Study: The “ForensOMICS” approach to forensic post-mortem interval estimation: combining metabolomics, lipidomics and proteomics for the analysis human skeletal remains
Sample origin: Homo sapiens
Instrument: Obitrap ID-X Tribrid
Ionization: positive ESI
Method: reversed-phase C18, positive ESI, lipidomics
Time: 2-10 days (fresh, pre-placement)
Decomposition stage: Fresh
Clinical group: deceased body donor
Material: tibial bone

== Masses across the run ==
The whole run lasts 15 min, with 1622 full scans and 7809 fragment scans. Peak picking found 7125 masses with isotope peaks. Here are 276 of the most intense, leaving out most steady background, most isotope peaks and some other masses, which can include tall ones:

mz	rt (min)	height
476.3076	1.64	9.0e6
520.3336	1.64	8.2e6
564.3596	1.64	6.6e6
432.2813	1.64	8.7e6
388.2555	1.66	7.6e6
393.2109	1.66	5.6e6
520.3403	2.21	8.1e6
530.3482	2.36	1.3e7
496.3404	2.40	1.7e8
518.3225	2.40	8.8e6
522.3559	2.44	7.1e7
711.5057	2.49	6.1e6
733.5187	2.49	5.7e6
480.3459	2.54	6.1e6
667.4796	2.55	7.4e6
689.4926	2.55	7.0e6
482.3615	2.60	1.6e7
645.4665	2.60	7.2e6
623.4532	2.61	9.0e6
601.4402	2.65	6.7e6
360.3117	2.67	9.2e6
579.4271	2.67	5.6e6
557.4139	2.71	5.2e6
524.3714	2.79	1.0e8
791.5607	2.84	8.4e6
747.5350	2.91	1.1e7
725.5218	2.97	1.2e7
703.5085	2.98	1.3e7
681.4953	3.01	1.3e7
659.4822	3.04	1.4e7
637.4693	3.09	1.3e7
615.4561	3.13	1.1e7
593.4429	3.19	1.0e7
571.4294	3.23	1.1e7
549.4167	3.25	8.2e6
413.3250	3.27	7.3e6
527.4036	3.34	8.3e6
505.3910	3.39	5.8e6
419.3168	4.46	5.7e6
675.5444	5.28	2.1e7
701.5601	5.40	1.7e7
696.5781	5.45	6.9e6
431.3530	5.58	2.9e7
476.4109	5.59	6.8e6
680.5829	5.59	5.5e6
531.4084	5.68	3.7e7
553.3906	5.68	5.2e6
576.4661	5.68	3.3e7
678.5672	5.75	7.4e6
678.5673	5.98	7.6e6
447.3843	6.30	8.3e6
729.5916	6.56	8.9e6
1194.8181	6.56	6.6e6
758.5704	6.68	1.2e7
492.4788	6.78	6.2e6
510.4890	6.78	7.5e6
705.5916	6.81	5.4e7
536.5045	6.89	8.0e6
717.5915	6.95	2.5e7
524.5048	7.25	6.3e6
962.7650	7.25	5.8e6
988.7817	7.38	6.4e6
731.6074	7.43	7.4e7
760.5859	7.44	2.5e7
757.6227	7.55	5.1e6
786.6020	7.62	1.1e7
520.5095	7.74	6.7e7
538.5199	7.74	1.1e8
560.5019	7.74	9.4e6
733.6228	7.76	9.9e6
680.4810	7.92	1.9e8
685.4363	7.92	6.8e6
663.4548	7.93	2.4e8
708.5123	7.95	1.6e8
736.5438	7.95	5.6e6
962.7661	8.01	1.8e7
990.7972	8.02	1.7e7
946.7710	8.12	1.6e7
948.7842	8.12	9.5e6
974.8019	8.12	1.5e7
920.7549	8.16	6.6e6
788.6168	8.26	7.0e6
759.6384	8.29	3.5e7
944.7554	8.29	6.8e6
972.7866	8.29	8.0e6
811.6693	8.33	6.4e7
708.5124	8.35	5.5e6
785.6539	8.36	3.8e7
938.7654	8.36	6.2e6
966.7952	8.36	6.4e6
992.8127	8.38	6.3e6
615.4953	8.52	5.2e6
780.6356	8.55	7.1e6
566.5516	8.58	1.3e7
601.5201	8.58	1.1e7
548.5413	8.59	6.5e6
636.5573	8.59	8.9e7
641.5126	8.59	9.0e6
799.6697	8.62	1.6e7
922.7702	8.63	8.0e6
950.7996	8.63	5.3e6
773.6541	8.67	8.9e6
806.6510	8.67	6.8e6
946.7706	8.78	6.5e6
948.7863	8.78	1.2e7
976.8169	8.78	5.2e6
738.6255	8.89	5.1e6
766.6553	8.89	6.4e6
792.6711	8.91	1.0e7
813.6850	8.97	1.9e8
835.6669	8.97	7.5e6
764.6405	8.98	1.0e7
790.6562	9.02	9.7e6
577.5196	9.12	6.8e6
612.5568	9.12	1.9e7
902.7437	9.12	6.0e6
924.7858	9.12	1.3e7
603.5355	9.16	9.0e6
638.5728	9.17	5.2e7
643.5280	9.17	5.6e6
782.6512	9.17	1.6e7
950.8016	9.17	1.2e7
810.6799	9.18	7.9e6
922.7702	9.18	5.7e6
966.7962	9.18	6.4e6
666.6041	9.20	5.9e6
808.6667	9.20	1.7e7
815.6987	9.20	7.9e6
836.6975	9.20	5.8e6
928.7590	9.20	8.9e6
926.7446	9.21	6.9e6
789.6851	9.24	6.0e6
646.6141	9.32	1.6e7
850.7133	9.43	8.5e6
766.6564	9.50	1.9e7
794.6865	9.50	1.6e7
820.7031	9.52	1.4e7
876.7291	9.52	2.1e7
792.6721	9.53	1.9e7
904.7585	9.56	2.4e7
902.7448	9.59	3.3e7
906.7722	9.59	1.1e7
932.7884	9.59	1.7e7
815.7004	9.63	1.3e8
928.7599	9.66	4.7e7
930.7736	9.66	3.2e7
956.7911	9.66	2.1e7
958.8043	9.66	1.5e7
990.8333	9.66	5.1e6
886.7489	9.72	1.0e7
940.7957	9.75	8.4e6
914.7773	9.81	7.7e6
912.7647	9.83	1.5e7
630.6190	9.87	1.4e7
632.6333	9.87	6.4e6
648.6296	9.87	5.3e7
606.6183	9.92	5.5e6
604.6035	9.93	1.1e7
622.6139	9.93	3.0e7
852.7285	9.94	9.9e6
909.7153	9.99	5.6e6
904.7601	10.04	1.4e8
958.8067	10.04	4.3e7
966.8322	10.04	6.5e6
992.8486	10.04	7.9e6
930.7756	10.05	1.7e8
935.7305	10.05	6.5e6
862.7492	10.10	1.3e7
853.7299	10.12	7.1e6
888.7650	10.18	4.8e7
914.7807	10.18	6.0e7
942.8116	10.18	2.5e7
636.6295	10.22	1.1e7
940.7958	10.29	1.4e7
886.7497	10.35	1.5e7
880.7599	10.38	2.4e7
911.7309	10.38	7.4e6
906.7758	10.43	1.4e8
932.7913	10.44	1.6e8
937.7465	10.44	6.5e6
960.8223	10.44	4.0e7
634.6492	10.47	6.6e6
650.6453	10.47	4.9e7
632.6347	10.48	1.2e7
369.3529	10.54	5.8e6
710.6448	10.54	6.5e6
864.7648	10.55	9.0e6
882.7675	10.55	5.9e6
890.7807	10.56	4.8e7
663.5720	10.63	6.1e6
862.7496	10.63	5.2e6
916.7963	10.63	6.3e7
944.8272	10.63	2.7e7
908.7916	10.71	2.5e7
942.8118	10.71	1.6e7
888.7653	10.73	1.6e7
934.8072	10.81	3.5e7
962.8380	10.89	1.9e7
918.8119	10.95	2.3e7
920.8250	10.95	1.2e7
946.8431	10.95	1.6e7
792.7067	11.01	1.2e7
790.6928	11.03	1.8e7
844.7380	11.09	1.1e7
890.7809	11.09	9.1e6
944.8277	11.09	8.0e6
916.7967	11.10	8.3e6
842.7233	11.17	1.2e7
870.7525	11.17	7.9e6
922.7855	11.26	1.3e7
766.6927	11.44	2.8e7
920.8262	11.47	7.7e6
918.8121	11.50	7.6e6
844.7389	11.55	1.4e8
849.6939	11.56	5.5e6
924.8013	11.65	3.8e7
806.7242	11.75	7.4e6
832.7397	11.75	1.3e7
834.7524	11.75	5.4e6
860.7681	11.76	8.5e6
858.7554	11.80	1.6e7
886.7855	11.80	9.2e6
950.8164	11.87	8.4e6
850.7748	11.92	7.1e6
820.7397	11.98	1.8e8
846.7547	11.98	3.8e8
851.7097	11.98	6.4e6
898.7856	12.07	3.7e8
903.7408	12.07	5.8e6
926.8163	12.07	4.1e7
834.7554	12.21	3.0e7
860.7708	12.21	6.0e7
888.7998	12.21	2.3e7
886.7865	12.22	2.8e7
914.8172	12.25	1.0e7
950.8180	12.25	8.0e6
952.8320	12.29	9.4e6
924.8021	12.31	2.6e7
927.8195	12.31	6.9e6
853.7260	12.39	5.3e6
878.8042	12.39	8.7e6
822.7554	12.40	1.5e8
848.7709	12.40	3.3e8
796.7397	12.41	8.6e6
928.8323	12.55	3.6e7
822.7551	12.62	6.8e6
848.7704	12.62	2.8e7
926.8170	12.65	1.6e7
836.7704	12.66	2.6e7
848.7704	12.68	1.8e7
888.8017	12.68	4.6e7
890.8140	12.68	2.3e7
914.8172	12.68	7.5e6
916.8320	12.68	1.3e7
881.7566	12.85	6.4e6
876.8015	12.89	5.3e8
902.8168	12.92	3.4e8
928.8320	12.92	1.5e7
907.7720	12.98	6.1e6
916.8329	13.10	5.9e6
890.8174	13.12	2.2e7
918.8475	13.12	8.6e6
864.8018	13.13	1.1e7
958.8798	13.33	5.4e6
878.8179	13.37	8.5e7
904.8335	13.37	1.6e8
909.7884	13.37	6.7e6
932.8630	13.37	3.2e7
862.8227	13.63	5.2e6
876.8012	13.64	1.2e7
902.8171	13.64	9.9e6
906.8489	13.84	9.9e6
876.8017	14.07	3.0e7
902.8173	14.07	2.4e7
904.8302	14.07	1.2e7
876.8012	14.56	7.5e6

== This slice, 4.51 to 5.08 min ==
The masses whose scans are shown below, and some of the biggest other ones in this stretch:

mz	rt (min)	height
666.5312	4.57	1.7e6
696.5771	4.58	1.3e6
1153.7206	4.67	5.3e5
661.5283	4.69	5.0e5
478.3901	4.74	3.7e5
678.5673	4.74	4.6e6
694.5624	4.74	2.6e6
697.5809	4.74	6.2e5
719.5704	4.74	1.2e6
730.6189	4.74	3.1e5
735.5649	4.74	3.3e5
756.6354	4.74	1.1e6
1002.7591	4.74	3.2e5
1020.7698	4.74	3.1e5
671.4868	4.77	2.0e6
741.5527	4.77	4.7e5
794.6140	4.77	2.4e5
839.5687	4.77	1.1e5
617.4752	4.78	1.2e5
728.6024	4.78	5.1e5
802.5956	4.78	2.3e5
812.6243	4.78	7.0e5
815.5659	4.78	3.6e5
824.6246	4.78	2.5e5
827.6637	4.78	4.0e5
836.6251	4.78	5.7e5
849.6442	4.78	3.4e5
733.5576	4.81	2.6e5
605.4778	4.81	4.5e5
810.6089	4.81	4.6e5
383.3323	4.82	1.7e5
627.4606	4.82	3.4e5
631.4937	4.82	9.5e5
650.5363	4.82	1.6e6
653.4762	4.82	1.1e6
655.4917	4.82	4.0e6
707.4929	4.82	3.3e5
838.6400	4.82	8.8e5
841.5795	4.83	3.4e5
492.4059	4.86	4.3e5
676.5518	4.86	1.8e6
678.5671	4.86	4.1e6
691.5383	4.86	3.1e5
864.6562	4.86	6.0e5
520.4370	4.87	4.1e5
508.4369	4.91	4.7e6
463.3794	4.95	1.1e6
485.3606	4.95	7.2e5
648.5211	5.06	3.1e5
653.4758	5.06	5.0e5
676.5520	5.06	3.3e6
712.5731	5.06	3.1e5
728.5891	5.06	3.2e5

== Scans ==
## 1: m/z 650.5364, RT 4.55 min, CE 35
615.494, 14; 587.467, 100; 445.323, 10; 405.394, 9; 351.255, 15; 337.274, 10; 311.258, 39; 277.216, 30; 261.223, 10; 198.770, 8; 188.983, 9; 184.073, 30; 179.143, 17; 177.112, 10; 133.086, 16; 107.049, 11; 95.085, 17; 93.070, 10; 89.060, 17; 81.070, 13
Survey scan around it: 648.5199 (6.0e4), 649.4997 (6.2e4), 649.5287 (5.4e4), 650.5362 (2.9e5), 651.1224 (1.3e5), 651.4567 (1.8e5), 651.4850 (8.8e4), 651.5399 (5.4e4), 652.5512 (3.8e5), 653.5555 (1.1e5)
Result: By mass alone: 133.086 C6H13O3+, 107.049 C7H7O+, 95.085 C7H11+, 93.070 C7H9+, 89.060 C4H9O2+, 81.070 C6H9+. Commonly read as 133.086 (polyethylene glycol unit), 89.060 (polyethylene glycol unit), though other structures fit.

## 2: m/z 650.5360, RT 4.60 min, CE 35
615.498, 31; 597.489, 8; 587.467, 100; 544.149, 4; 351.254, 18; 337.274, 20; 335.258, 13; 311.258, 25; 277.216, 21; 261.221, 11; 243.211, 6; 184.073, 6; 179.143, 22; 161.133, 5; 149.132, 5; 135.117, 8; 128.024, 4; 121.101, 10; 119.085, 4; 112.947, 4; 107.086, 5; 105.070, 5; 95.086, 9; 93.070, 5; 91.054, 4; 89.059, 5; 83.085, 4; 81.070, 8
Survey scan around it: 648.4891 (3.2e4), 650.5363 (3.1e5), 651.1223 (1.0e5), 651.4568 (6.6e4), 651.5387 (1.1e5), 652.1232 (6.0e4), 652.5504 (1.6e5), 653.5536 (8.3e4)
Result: C39H72NO6+; most likely C39H68O6 as [M+NH4]+. No structure assigned. Likely class: Glycerolipids.
Peak formulas, by exact mass: 81.070 = C6H9+; 83.085 = C6H11+; 91.054 = C7H7+; 93.070 = C7H9+; 95.086 = C7H11+; 105.070 = C8H9+; 107.086 = C8H11+; 121.101 = C9H13+; 135.117 = C10H15+; 149.132 = C11H17+; 161.133 = C12H17+; 179.143 = C12H19O+; 243.211 = C18H27+; 261.221 = C18H29O+; 277.216 = C18H29O2+; 311.258 = C19H35O3+; 335.258 = C21H35O3+; 337.274 = C21H37O3+; 351.254 = C21H35O4+; 587.467 = C37H63O5+; 597.489 = C39H65O4+ (loss of 2 H2O + NH3); 615.498 = C39H67O5+ (loss of H2O + NH3)

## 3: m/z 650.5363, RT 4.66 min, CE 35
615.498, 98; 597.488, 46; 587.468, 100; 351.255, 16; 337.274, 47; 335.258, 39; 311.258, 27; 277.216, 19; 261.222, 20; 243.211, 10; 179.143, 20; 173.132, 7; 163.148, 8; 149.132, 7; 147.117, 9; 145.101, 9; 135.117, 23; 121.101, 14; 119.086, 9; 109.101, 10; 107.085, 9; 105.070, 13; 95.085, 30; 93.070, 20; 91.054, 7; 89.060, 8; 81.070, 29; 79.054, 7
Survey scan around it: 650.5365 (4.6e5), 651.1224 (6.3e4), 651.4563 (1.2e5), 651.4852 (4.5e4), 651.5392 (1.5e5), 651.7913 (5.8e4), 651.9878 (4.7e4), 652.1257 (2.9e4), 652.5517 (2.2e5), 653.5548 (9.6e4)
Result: C39H72NO6+; most likely C39H68O6 as [M+NH4]+. No structure assigned. Likely class: Glycerolipids.
Peak formulas, by exact mass: 79.054 = C6H7+; 81.070 = C6H9+; 91.054 = C7H7+; 93.070 = C7H9+; 95.085 = C7H11+; 105.070 = C8H9+; 107.085 = C8H11+; 109.101 = C8H13+; 119.086 = C9H11+; 121.101 = C9H13+; 135.117 = C10H15+; 145.101 = C11H13+; 147.117 = C11H15+; 149.132 = C11H17+; 163.148 = C12H19+; 173.132 = C13H17+; 179.143 = C12H19O+; 243.211 = C18H27+; 261.222 = C18H29O+; 277.216 = C18H29O2+; 311.258 = C19H35O3+; 335.258 = C21H35O3+; 337.274 = C21H37O3+; 351.255 = C24H33NO+•; 587.468 = C37H63O5+; 597.488 = C39H65O4+ (loss of 2 H2O + NH3); 615.498 = C39H67O5+ (loss of H2O + NH3)

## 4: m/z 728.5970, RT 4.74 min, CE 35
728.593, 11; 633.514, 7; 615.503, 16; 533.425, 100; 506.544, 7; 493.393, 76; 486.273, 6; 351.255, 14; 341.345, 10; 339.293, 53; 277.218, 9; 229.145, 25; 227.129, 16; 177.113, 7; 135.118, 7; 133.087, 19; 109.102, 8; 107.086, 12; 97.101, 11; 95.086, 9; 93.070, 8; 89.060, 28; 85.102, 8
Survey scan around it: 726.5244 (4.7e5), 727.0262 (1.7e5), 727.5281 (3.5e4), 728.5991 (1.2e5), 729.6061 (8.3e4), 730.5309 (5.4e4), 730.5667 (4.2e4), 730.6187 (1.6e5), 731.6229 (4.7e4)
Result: By mass alone: 109.102 C8H13+, 97.101 C7H13+, 93.070 C7H9+, 89.060 C4H9O2+, 85.102 C6H13+. Commonly read as 89.060 (polyethylene glycol unit), though other structures fit.

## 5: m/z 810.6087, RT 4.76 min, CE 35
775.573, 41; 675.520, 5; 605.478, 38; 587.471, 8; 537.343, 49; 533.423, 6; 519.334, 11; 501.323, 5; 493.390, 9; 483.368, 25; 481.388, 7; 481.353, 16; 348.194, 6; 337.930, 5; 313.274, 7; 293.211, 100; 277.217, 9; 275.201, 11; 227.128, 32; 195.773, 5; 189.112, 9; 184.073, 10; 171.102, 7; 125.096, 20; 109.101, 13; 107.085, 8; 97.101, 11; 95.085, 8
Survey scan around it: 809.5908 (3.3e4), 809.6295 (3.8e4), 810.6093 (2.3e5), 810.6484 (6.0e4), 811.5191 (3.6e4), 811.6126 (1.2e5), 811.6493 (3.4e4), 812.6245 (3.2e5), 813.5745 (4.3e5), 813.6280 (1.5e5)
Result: Neutral losses: H2O + NH3 to 775.573. By mass alone: 171.102 C9H15O3+, 125.096 C8H13O+, 109.101 C8H13+, 107.085 C8H11+, 97.101 C7H13+, 95.085 C7H11+.

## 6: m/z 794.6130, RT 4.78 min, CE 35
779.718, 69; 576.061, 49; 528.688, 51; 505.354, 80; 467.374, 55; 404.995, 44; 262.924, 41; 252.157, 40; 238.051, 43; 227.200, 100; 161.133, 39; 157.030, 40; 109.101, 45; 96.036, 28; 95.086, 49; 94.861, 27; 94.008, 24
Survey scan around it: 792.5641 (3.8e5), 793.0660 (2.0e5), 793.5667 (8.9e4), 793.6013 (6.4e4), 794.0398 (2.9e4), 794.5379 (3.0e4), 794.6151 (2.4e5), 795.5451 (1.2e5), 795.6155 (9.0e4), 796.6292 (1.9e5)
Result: Ion formula probably C46H84NO9+. This ion alone may not settle the call.

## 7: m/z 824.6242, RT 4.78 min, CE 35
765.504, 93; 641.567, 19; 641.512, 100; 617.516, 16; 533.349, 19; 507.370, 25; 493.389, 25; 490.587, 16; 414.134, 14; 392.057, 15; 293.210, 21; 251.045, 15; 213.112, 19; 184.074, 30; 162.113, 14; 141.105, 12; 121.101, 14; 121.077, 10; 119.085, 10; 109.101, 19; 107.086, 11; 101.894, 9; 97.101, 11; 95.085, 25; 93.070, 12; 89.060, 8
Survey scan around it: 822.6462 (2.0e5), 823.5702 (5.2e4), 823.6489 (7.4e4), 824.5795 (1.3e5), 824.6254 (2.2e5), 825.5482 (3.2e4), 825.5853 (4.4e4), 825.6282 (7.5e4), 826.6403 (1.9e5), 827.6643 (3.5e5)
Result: By mass alone: 121.101 C9H13+, 119.085 C9H11+, 109.101 C8H13+, 107.086 C8H11+, 97.101 C7H13+, 95.085 C7H11+, 93.070 C7H9+, 89.060 C4H9O2+.

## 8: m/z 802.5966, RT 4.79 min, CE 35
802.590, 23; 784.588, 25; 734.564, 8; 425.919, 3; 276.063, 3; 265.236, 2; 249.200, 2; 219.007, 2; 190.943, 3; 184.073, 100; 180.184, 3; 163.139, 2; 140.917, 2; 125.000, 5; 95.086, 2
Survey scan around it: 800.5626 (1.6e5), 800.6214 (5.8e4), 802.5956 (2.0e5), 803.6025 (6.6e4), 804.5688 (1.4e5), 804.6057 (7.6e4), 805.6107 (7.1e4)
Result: Probably PC 36:2;O, C44H84NO9P, as [M+H]+.
Peak formulas, by exact mass: 125.000 = C2H6O4P+; 184.073 = C5H15NO4P+; 784.588 = C44H83NO8P+ (loss of H2O); 802.590 = precursor

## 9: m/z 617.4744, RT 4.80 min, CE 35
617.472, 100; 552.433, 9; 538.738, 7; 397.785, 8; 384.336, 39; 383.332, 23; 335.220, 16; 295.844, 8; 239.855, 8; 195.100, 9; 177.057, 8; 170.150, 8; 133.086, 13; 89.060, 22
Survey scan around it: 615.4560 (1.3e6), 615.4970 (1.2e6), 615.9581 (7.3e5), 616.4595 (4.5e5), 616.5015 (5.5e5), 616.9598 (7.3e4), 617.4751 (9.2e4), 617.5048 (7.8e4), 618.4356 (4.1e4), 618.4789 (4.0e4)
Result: C36H66NaO6+; most likely C36H66O6 as [M+Na]+. No structure assigned. A better scan would help confirm this. The spectrum may be mixed.
Peak formulas, by exact mass: 195.100 = C9H16NaO3+; 335.220 = C18H32NaO4+; 617.472 = precursor

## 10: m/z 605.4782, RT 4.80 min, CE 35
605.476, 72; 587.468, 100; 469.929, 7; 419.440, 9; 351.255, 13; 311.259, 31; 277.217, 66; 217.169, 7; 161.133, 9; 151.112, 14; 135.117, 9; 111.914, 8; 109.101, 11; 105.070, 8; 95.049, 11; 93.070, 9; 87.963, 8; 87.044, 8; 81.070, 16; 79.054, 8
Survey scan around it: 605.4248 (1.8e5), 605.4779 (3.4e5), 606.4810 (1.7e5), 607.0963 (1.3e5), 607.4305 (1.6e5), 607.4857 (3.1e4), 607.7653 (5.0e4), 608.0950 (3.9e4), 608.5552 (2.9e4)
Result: The ion is C37H65O6+.
Peak formulas, by exact mass: 79.054 = C6H7+; 81.070 = C6H9+; 87.044 = C4H7O2+; 93.070 = C7H9+; 95.049 = C6H7O+; 105.070 = C8H9+; 109.101 = C8H13+; 135.117 = C10H15+; 151.112 = C10H15O+; 161.133 = C12H17+; 277.217 = C18H29O2+; 311.259 = C19H35O3+; 587.468 = C37H63O5+ (loss of H2O); 605.476 = precursor

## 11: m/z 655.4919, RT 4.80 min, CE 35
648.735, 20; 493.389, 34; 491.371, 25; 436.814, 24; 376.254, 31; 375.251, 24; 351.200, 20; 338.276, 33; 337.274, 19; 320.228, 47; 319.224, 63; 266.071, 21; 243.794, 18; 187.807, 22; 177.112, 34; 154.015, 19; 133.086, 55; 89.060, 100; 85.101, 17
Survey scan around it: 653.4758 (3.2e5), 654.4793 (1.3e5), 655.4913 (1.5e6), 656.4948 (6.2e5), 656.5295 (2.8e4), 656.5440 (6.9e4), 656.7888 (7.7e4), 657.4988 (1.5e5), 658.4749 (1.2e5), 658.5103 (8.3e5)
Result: This mass peaks at the same time as that of scan 2, and the two masses fit one molecule, C39H68O6, as [M+NH4]+ there and [M+Na]+ here. The ion is then C39H68NaO6+.
Peak formulas, by exact mass: 85.101 = C6H13+; 319.224 = C18H32NaO3+; 337.274 = C21H37O3+; 375.251 = C21H36NaO4+; 493.389 = C30H53O5+ (loss of C9H15NaO)

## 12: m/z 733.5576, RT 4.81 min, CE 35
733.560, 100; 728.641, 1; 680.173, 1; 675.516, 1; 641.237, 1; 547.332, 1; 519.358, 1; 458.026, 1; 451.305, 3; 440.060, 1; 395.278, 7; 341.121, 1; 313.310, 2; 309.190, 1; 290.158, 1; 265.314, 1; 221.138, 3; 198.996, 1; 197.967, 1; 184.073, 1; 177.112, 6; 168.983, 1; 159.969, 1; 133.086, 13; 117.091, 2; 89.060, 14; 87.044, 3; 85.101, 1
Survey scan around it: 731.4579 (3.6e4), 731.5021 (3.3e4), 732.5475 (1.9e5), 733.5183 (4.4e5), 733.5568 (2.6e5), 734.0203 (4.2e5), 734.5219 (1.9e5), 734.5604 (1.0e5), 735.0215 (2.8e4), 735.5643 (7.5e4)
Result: By mass alone: 133.086 C6H13O3+, 117.091 C6H13O2+, 89.060 C4H9O2+, 87.044 C4H7O2+, 85.101 C6H13+. Commonly read as 133.086 (polyethylene glycol unit), 89.060 (polyethylene glycol unit), though other structures fit. The spectrum may be mixed.

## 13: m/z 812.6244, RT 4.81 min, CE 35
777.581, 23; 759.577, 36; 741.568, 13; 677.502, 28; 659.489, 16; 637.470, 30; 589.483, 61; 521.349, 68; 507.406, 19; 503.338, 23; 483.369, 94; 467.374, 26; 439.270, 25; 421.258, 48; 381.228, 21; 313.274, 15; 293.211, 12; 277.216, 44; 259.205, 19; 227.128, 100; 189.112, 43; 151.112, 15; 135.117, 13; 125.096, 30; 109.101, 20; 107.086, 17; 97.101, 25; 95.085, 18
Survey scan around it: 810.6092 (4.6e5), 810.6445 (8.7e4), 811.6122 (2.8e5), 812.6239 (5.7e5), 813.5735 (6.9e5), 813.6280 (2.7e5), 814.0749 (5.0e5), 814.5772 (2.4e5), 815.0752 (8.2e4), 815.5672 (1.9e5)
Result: C46H86NO10+; most likely C46H82O10 as [M+NH4]+. No structure assigned.
Peak formulas, by exact mass: 95.085 = C7H11+; 97.101 = C7H13+; 107.086 = C8H11+; 109.101 = C8H13+; 125.096 = C8H13O+; 135.117 = C10H15+; 151.112 = C10H15O+; 189.112 = C9H17O4+; 227.128 = C12H19O4+; 259.205 = C18H27O+; 277.216 = C18H29O2+; 293.211 = C18H29O3+; 313.274 = C19H37O3+; 381.228 = C21H33O6+; 421.258 = C24H37O6+; 439.270 = C24H39O7+; 467.374 = C28H51O5+; 483.369 = C28H51O6+; 507.406 = C31H55O5+; 589.483 = C37H65O5+; 741.568 = C46H77O7+; 759.577 = C46H79O8+ (loss of 2 H2O + NH3)

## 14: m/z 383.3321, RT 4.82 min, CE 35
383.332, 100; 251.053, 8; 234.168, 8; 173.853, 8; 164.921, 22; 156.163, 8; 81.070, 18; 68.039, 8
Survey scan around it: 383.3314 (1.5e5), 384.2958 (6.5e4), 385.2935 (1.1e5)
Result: The ion is C27H43O+. A better scan would help confirm this.

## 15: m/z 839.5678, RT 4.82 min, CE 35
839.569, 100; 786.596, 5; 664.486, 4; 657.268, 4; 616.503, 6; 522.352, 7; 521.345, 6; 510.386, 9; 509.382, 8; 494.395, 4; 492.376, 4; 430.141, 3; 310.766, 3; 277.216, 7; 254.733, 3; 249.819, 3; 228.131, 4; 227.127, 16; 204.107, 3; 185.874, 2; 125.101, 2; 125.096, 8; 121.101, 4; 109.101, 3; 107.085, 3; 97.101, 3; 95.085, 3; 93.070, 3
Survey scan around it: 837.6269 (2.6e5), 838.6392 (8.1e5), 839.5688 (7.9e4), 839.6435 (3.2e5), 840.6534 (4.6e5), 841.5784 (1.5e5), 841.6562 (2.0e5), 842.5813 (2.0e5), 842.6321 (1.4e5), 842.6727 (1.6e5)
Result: By mass alone: 125.096 C8H13O+, 121.101 C9H13+, 109.101 C8H13+, 107.085 C8H11+, 97.101 C7H13+, 95.085 C7H11+, 93.070 C7H9+. The spectrum may be mixed.

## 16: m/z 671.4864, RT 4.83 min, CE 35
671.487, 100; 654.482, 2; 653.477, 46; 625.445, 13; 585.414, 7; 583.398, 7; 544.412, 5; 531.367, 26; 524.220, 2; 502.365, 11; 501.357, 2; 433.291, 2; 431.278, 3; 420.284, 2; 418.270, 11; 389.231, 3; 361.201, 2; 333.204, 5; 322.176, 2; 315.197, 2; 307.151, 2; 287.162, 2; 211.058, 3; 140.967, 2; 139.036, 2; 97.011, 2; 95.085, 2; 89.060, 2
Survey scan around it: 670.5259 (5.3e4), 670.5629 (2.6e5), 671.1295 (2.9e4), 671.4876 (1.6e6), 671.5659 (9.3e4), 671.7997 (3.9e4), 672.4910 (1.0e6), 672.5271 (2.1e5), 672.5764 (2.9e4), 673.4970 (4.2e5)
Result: Ion formula probably C39H68NaO7+.
Peak formulas, by exact mass: 95.085 = C7H11+; 211.058 = C8H12NaO5+; 287.162 = C16H24NaO3+; 307.151 = C15H24NaO5+; 333.204 = C18H30NaO4+; 361.201 = C21H29O5+; 389.231 = C23H33O5+; 433.291 = C24H42NaO5+; 501.357 = C31H49O5+; 544.412 = C34H56O5+•; 583.398 = C34H56NaO6+ (loss of C5H12O); 625.445 = C37H62NaO6+ (loss of C2H6O); 653.477 = C39H66NaO6+ (loss of H2O); 671.487 = precursor

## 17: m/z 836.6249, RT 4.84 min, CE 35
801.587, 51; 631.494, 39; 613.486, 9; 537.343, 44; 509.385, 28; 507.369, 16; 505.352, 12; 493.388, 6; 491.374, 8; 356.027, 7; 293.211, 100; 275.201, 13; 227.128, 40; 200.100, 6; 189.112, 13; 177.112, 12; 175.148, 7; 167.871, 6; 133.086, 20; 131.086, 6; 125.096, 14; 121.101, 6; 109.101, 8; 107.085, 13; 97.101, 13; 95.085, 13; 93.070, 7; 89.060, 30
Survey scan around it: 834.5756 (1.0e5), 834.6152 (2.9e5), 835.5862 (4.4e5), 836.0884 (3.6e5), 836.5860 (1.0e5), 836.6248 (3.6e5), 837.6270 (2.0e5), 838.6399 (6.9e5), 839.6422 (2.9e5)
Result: Neutral losses: H2O + NH3 to 801.587. By mass alone: 133.086 C6H13O3+, 131.086 C10H11+, 125.096 C8H13O+, 121.101 C9H13+, 109.101 C8H13+, 107.085 C8H11+, 97.101 C7H13+, 95.085 C7H11+, 93.070 C7H9+, 89.060 C4H9O2+. Commonly read as 133.086 (polyethylene glycol unit), 89.060 (polyethylene glycol unit), though other structures fit. The spectrum may be mixed.

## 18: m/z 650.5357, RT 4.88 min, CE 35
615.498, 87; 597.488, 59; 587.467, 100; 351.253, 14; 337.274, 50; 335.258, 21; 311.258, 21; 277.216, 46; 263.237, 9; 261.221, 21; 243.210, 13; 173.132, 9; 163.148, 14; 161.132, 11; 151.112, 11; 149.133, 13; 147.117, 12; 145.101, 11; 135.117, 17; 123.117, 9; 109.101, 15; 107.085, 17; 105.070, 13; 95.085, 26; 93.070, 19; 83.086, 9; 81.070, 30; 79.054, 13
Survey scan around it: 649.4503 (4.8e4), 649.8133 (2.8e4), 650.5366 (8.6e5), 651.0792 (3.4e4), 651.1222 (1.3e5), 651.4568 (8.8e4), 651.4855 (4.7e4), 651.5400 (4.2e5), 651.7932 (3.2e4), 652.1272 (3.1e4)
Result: C39H72NO6+; most likely C39H68O6 as [M+NH4]+. No structure assigned. Likely class: Glycerolipids.
Peak formulas, by exact mass: 79.054 = C6H7+; 81.070 = C6H9+; 83.086 = C6H11+; 93.070 = C7H9+; 95.085 = C7H11+; 105.070 = C8H9+; 107.085 = C8H11+; 109.101 = C8H13+; 123.117 = C9H15+; 135.117 = C10H15+; 145.101 = C11H13+; 147.117 = C11H15+; 149.133 = C11H17+; 151.112 = C10H15O+; 161.132 = C12H17+; 163.148 = C12H19+; 173.132 = C13H17+; 243.210 = C18H27+; 261.221 = C18H29O+; 263.237 = C18H31O+; 277.216 = C18H29O2+; 311.258 = C19H35O3+; 335.258 = C21H35O3+; 337.274 = C21H37O3+; 351.253 = C21H35O4+; 587.467 = C37H63O5+; 597.488 = C39H65O4+ (loss of 2 H2O + NH3); 615.498 = C39H67O5+ (loss of H2O + NH3)

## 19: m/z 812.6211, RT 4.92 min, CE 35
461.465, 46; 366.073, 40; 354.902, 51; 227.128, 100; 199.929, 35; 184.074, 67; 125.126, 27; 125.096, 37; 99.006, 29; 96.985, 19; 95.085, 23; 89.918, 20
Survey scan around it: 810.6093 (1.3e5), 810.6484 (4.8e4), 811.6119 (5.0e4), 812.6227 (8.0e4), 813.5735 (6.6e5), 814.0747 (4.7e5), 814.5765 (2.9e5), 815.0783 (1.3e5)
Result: phosphatidylcholine; PC 38:3; C46H86NO8P; [M+H]+. Sum composition; the individual chains are not resolved.
Peak formulas, by exact mass: 95.085 = C7H11+; 125.096 = C8H13O+; 184.074 = C5H15NO4P+; 227.128 = C12H19O4+

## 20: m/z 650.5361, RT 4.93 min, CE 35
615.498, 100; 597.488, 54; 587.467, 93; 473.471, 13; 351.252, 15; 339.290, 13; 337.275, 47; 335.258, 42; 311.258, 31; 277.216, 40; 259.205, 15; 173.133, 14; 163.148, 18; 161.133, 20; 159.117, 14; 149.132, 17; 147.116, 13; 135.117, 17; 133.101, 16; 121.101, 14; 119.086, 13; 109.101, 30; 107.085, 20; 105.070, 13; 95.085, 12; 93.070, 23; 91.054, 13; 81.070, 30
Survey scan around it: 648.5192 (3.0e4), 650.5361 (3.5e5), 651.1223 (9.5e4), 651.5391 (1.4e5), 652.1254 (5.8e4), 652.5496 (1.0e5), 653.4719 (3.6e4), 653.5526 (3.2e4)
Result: C39H72NO6+; most likely C39H68O6 as [M+NH4]+. No structure assigned.
Peak formulas, by exact mass: 81.070 = C6H9+; 91.054 = C7H7+; 93.070 = C7H9+; 95.085 = C7H11+; 105.070 = C8H9+; 107.085 = C8H11+; 109.101 = C8H13+; 119.086 = C9H11+; 121.101 = C9H13+; 133.101 = C10H13+; 135.117 = C10H15+; 147.116 = C11H15+; 149.132 = C11H17+; 159.117 = C12H15+; 161.133 = C12H17+; 163.148 = C12H19+; 173.133 = C13H17+; 259.205 = C18H27O+; 277.216 = C18H29O2+; 311.258 = C19H35O3+; 335.258 = C21H35O3+; 337.275 = C21H37O3+; 339.290 = C21H39O3+; 351.252 = C21H35O4+; 473.471 = C33H61O+ (loss of C6H11NO5); 587.467 = C37H63O5+; 597.488 = C39H65O4+ (loss of 2 H2O + NH3); 615.498 = C39H67O5+ (loss of H2O + NH3)

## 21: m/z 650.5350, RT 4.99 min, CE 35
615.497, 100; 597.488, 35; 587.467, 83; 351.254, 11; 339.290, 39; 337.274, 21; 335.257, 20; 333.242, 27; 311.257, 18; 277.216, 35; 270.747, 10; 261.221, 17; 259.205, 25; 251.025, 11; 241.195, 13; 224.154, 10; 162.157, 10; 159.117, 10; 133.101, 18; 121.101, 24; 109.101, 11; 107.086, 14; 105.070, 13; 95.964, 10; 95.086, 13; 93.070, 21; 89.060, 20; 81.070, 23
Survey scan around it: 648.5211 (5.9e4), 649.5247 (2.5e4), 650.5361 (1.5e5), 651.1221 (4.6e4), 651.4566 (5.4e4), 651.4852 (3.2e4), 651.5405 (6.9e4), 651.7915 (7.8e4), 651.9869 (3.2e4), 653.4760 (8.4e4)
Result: C39H72NO6+; most likely C39H68O6 as [M+NH4]+. No structure assigned.
Peak formulas, by exact mass: 81.070 = C6H9+; 93.070 = C7H9+; 95.086 = C7H11+; 105.070 = C8H9+; 107.086 = C8H11+; 109.101 = C8H13+; 121.101 = C9H13+; 133.101 = C10H13+; 159.117 = C12H15+; 241.195 = C18H25+; 259.205 = C18H27O+; 261.221 = C18H29O+; 277.216 = C18H29O2+; 311.257 = C19H35O3+; 333.242 = C21H33O3+; 335.257 = C21H35O3+; 337.274 = C21H37O3+; 339.290 = C21H39O3+; 351.254 = C21H35O4+; 587.467 = C37H63O5+; 597.488 = C39H65O4+ (loss of 2 H2O + NH3); 615.497 = C39H67O5+ (loss of H2O + NH3)

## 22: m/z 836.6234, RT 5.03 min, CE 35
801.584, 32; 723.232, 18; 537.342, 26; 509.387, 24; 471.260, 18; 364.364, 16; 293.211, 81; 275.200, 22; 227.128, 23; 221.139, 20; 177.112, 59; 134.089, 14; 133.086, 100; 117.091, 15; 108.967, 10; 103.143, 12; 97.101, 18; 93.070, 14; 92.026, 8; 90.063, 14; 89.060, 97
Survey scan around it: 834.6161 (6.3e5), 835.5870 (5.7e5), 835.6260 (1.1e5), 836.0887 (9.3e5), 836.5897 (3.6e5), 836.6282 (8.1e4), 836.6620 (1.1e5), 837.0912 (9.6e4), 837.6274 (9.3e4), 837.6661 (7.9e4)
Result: Neutral losses: H2O + NH3 to 801.584. By mass alone: 133.086 C6H13O3+, 117.091 C6H13O2+, 97.101 C7H13+, 93.070 C7H9+, 89.060 C4H9O2+. Commonly read as 133.086 (polyethylene glycol unit), 89.060 (polyethylene glycol unit), though other structures fit. The spectrum may be mixed.

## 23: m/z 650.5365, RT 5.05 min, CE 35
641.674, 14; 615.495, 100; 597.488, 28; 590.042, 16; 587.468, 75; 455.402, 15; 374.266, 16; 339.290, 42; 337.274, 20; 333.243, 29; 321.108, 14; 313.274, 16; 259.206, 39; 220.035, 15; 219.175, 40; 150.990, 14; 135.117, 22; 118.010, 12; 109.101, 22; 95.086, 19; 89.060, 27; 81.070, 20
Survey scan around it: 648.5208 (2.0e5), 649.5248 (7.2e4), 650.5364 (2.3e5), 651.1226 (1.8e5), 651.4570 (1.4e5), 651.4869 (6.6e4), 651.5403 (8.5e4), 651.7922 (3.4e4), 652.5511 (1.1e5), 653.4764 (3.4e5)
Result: Ion formula probably C39H72NO6+.
Peak formulas, by exact mass: 81.070 = C6H9+; 95.086 = C7H11+; 109.101 = C8H13+; 135.117 = C10H15+; 219.175 = C15H23O+; 259.206 = C18H27O+; 313.274 = C19H37O3+; 333.243 = C21H33O3+; 337.274 = C21H37O3+; 339.290 = C21H39O3+; 587.468 = C37H63O5+; 597.488 = C39H65O4+ (loss of 2 H2O + NH3)

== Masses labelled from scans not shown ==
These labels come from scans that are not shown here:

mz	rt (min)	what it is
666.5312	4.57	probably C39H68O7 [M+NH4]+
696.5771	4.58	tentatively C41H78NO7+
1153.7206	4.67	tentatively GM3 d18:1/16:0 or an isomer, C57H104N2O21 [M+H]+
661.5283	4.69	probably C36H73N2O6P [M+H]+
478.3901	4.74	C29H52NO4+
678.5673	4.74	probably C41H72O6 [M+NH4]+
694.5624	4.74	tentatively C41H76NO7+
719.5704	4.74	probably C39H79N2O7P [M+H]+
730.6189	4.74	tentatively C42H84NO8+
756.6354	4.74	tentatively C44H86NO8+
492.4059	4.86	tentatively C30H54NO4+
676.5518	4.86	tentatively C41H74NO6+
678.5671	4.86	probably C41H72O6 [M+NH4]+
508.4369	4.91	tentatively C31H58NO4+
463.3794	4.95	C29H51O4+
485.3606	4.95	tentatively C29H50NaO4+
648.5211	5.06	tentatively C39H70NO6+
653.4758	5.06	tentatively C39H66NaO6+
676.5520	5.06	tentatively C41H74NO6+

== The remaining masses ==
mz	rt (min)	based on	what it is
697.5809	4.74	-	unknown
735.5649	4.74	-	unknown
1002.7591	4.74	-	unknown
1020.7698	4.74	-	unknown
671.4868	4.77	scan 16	tentatively C39H68NaO7+
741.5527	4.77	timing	probably [M+Na]+ of the molecule that gives 719.5704 (C39H79N2O7P)
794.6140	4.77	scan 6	tentatively C46H84NO9+
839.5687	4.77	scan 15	unknown
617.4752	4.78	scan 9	probably C36H66O6 [M+Na]+ (the spectrum may be mixed)
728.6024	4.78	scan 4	unknown
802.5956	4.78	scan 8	likely PC 36:2;O, C44H84NO9P [M+H]+
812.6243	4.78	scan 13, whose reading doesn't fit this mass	unknown
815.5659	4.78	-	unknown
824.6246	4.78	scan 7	unknown
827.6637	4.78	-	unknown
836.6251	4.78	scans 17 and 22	unknown
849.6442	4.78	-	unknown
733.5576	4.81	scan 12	unknown
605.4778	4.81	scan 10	C37H65O6+
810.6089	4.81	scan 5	unknown
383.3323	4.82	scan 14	probably C27H43O+
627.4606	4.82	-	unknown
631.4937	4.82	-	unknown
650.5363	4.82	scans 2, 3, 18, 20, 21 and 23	probably C39H68O6 [M+NH4]+
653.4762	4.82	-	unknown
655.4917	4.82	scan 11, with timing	probably [M+Na]+ of the molecule that gives 650.5363 (C39H68O6)
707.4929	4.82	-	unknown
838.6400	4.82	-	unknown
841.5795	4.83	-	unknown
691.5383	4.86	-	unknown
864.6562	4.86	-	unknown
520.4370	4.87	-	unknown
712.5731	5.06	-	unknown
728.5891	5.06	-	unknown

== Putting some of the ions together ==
- At 4.74 min, 2 masses probably come from one molecule, C39H79N2O7P: 719.5704 [M+H]+ and 741.5527 [M+Na]+.
- At 4.82 min, 2 masses probably come from one molecule, C39H68O6: 650.5363 [M+NH4]+ and 655.4917 [M+Na]+.